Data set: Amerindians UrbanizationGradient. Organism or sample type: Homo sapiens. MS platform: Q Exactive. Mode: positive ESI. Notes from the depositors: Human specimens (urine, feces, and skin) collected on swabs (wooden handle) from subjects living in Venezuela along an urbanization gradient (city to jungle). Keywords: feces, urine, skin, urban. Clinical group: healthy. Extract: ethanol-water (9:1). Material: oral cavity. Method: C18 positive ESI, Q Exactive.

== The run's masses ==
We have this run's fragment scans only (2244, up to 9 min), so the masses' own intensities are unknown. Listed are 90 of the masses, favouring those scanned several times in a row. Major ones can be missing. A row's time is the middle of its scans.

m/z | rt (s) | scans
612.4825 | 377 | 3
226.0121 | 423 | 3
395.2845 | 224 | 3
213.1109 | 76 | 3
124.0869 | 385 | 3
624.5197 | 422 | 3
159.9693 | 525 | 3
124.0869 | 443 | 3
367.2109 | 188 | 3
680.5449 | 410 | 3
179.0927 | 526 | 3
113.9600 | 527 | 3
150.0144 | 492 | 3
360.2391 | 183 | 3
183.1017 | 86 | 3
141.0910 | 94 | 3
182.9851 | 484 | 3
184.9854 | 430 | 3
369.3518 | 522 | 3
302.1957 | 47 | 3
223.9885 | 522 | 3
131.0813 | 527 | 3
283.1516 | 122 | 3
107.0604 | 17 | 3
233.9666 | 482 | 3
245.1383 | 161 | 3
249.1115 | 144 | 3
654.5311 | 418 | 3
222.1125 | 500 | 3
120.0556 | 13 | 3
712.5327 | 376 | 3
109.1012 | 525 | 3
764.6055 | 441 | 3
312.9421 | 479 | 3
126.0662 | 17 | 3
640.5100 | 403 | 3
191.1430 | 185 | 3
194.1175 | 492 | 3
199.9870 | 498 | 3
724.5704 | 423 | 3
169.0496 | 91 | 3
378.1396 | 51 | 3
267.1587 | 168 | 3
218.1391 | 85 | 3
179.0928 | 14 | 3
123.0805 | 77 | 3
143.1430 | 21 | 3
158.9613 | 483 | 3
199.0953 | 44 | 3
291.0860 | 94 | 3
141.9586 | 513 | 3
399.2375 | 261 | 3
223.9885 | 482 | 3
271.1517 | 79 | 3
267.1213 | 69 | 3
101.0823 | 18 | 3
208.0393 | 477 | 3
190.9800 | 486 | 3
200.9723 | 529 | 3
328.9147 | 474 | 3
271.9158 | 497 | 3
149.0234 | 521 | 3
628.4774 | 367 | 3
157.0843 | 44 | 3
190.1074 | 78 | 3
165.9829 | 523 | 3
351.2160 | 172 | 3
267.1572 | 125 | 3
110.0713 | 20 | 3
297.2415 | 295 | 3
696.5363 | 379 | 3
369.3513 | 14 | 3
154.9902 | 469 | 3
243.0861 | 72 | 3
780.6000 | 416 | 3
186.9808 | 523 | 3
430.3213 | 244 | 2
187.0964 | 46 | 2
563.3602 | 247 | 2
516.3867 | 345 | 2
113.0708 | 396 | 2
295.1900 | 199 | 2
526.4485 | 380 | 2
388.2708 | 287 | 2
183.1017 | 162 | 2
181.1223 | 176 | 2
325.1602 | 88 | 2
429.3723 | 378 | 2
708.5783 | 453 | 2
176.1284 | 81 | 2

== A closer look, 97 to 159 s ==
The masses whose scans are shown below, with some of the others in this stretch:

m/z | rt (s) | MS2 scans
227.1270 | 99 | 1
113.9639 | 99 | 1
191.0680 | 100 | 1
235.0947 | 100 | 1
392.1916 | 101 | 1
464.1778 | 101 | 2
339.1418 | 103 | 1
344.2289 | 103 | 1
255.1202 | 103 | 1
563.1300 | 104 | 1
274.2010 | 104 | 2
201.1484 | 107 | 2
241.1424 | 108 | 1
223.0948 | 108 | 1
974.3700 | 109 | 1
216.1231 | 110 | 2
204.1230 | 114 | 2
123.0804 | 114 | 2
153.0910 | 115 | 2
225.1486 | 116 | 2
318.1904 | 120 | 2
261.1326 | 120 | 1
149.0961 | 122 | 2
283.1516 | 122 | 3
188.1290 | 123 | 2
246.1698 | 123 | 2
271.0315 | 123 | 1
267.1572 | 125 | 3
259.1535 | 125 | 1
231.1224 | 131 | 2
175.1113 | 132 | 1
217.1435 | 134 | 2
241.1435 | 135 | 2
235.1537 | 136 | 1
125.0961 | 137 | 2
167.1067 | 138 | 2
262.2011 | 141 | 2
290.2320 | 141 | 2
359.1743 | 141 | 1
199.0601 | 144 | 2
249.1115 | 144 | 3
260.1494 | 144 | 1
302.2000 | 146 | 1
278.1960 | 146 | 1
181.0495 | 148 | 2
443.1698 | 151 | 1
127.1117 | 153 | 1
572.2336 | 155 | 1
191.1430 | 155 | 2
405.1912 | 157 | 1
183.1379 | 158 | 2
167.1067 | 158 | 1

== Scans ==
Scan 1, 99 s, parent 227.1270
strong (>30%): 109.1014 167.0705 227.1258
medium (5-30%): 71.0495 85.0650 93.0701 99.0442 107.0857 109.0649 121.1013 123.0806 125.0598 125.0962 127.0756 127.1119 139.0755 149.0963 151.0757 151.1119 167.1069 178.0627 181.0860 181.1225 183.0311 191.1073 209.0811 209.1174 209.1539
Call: Neutral losses: H2O to 209.1174, CH2O2 to 181.1225, C2H6O to 181.0860, C2H4O2 to 167.1069. Fragments with one fitting formula: 151.1119 C10H15O+, 127.1119 C8H15O+, 109.1014 C8H13+, 109.0649 C7H9O+, 71.0495 C4H7O+. Formula candidates: C12H19O4+, score 0.87. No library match. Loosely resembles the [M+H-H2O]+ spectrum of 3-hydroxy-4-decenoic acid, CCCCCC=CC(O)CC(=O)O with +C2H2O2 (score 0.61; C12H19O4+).

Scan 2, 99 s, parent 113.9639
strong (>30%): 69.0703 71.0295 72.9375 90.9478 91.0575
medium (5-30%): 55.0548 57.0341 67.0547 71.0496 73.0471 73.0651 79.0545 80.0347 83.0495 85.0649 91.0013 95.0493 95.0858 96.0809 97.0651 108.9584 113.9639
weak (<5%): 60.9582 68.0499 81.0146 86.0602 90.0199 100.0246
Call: Likely iron adduct ion: FeC2H4NO+. This scan alone may not settle the call. Confidence 0.95.

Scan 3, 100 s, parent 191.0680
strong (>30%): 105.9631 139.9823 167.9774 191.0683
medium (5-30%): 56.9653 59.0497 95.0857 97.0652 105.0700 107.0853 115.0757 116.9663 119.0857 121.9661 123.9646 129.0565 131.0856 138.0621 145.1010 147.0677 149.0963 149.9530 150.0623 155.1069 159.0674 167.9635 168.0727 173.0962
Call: Ion formula probably C9H12NaO3+. This scan alone may not settle the call. Much of the strong signal is not assigned to this ion.

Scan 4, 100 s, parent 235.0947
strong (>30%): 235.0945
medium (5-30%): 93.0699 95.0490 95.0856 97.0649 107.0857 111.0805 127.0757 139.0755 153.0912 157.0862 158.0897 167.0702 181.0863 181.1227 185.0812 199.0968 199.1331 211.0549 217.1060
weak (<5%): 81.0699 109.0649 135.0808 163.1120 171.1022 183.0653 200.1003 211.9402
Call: Ion formula probably C11H16NaO4+. Confidence 0.59.

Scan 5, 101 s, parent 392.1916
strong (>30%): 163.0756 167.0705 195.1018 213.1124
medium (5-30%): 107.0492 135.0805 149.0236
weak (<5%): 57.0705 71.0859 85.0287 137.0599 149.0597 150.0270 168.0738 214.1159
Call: Tentatively Dihydrosyringin, COc1cc(CCCO)cc(OC)c1OC1OC(CO)C(O)C(O)C1O or a related isomer (C17H26O9, [M+NH4]+). Confidence 0.62. Class: Organooxygen compounds.

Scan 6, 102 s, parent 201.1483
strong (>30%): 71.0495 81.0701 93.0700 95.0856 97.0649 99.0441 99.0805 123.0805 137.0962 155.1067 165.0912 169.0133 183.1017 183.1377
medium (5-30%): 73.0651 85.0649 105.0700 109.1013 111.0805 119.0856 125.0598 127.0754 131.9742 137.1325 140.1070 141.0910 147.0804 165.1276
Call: Neutral losses: H2O to 183.1377, 2 H2O to 165.1276, C2H6O to 155.1067, CH2O2 + H2O to 137.1325. C11H21O3+; most likely C11H20O3 as [M+H]+. No structure assigned. Confidence 0.86.

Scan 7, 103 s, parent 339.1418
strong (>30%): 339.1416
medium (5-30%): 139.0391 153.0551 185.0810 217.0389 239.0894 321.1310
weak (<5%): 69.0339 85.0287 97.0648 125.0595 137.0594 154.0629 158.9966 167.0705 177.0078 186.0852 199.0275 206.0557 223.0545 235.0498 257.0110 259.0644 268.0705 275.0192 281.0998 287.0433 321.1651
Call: Neutral losses: H2O to 321.1310. C15H24NaO7+; most likely C15H24O7 as [M+Na]+. No structure assigned. Confidence 0.80.

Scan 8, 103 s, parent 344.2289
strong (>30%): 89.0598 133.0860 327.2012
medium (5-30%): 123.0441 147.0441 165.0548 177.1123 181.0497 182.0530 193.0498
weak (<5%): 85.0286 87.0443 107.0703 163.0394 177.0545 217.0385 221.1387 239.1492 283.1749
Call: [M+NH4]+ of C14H30O8, probably heptaethylene glycol, OCCOCCOCCOCCOCCOCCOCCO. Confidence 0.80.
Candidates for C14H30O8 [M+NH4]+, with the chance of each: heptaethylene glycol, OCCOCCOCCOCCOCCOCCOCCO: 0.80; other: 0.20

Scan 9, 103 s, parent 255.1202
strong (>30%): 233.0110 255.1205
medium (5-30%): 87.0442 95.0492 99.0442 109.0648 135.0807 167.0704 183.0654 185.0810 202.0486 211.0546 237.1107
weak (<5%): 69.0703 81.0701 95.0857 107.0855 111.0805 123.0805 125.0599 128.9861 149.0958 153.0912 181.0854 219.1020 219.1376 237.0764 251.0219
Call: Neutral losses: H2O to 237.1107. Ion formula probably C11H20NaO5+. This scan alone may not settle the call.

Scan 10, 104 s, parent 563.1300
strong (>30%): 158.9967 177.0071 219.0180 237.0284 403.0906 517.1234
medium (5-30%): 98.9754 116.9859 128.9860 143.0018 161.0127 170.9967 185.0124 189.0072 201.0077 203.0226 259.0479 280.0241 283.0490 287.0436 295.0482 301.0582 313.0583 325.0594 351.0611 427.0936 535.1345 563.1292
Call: Neutral losses: CO to 535.1345, CH2O2 to 517.1234. No formula scored well. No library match.

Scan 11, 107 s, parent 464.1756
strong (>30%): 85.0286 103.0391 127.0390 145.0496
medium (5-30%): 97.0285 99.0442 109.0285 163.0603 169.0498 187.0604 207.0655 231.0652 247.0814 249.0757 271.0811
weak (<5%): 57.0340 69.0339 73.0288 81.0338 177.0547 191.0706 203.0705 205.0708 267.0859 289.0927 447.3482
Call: Tentatively COc1cc(OC2OC(COC(=O)CC(C)(O)CC(=O)O)C(O)C(O)C2O)ccc1O or a related isomer (C19H26O12, [M+NH4]+). Confidence 0.51.
Candidates for C19H26O12 [M+NH4]+, with the chance of each: COc1cc(OC2OC(COC(=O)CC(C)(O)CC(=O)O)C(O)C(O)C2O)ccc1O: 0.28; other: 0.72

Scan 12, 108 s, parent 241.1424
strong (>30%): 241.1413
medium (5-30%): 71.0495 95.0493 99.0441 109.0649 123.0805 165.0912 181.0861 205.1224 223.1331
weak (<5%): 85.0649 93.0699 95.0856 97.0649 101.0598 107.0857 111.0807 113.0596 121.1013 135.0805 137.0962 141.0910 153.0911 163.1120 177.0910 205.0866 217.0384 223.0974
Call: Neutral losses: H2O to 223.1331, 2 H2O to 205.1224, C6H10O4 to 95.0856. Fragments with one fitting formula: 163.1120 C11H15O+, 111.0807 C7H11O+, 95.0856 C7H11+, 95.0493 C6H7O+, 71.0495 C4H7O+. Formula candidates: C13H21O4+, score 0.86. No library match.

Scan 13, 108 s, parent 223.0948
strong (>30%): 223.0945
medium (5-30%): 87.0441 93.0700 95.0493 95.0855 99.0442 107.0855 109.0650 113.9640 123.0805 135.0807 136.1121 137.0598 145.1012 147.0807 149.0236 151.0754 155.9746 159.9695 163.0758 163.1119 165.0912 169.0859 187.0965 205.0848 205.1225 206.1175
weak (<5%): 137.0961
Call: Neutral losses: H2O to 205.0848. Ion formula probably C10H16NaO4+. Confidence 0.59.

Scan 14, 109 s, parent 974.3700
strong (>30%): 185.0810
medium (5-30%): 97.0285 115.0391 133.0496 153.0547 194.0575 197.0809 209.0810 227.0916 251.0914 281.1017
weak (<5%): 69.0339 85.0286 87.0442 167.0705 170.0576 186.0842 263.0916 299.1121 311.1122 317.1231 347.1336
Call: Ion formula probably C40H64NO26+. Confidence 0.67.

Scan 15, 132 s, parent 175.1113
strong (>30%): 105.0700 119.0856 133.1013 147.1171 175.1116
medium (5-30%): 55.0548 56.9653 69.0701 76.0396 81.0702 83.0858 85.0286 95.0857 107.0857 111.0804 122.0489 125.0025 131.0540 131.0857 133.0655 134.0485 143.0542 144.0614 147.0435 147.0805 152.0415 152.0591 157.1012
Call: Ion formula C12H15O+; adduct and structure open. Confidence 0.98.

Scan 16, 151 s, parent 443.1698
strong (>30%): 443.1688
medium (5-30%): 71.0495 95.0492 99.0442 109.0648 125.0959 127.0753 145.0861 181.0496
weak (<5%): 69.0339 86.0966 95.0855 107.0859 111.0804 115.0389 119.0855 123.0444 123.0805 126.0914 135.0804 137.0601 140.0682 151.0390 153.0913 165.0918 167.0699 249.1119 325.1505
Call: Fragments with one fitting formula: 145.0861 C7H13O3+, 123.0444 C7H7O2+, 99.0442 C5H7O2+, 95.0855 C7H11+, 71.0495 C4H7O+. Formula candidates: C24H27O8+, score 0.83. The first would be C24H26O8 as [M+H]+. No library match.

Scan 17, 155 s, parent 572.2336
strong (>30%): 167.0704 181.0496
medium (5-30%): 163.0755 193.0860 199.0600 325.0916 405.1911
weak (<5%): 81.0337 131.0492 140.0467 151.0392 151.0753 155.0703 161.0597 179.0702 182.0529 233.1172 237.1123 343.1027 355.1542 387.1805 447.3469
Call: C26H38NO13+; most likely C26H34O13 as [M+NH4]+. No structure assigned. Confidence 0.93.

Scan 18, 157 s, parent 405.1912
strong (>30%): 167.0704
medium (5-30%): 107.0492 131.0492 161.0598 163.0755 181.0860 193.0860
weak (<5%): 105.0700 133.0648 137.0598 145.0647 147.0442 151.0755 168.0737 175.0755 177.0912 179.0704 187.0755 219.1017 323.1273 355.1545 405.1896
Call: Ion formula C22H29O7+; adduct and structure open. Confidence 1.00.

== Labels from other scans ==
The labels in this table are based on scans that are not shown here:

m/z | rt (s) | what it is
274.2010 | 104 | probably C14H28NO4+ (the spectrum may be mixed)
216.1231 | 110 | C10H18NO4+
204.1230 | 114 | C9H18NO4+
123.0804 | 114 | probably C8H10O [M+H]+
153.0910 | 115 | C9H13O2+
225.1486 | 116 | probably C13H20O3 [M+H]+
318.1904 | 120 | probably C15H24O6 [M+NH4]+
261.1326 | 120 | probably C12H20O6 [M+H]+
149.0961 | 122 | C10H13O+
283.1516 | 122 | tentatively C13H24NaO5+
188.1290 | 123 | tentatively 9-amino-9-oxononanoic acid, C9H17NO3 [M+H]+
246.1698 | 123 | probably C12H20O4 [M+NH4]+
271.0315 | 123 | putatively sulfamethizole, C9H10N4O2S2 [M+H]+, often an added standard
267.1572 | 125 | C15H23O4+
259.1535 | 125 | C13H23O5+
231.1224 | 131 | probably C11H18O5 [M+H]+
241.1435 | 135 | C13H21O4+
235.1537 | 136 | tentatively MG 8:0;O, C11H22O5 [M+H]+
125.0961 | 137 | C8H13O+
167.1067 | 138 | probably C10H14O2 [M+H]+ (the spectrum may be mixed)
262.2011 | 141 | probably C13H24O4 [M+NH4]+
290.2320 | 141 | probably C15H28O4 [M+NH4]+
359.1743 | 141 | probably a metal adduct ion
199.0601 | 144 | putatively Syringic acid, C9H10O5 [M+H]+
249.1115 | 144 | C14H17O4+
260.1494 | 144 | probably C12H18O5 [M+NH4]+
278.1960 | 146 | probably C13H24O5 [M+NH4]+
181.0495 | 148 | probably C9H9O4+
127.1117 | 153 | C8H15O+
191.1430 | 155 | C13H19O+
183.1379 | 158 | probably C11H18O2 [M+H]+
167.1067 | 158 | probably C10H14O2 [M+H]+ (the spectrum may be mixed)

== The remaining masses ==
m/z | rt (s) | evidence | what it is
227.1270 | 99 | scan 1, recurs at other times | unassigned (perhaps background, or a peak's tail)
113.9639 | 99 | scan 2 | probably an iron adduct ion
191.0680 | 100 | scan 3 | tentatively C9H12NaO3+ (the spectrum may be mixed)
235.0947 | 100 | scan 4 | tentatively C11H16NaO4+
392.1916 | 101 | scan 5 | tentatively Dihydrosyringin or an isomer, C17H26O9 [M+NH4]+
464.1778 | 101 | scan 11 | tentatively COc1cc(OC2OC(COC(=O)CC(C)(O)CC(=O)O)C(O)C(O)C2O)ccc1O or an isomer, C19H26O12 [M+NH4]+
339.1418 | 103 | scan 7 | probably C15H24O7 [M+Na]+
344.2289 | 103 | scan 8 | likely heptaethylene glycol, C14H30O8 [M+NH4]+, usually a lab contaminant
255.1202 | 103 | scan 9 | tentatively C11H20NaO5+
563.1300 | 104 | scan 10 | unassigned
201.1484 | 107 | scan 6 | probably C11H20O3 [M+H]+
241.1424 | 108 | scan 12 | unassigned
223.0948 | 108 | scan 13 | tentatively C10H16NaO4+
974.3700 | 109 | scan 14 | tentatively C40H64NO26+
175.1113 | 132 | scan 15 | C12H15O+
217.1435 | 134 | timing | probably [M+H-H2O]+ of the molecule that gives 235.1537 (tentatively MG 8:0;O)
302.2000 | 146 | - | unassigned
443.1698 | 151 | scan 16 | unassigned
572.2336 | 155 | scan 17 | probably C26H34O13 [M+NH4]+
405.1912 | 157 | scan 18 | C22H29O7+

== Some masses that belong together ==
- At 136 s, 2 masses probably come from one molecule, tentatively MG 8:0;O (C11H22O5): 235.1537 [M+H]+ and 217.1435 [M+H-H2O]+.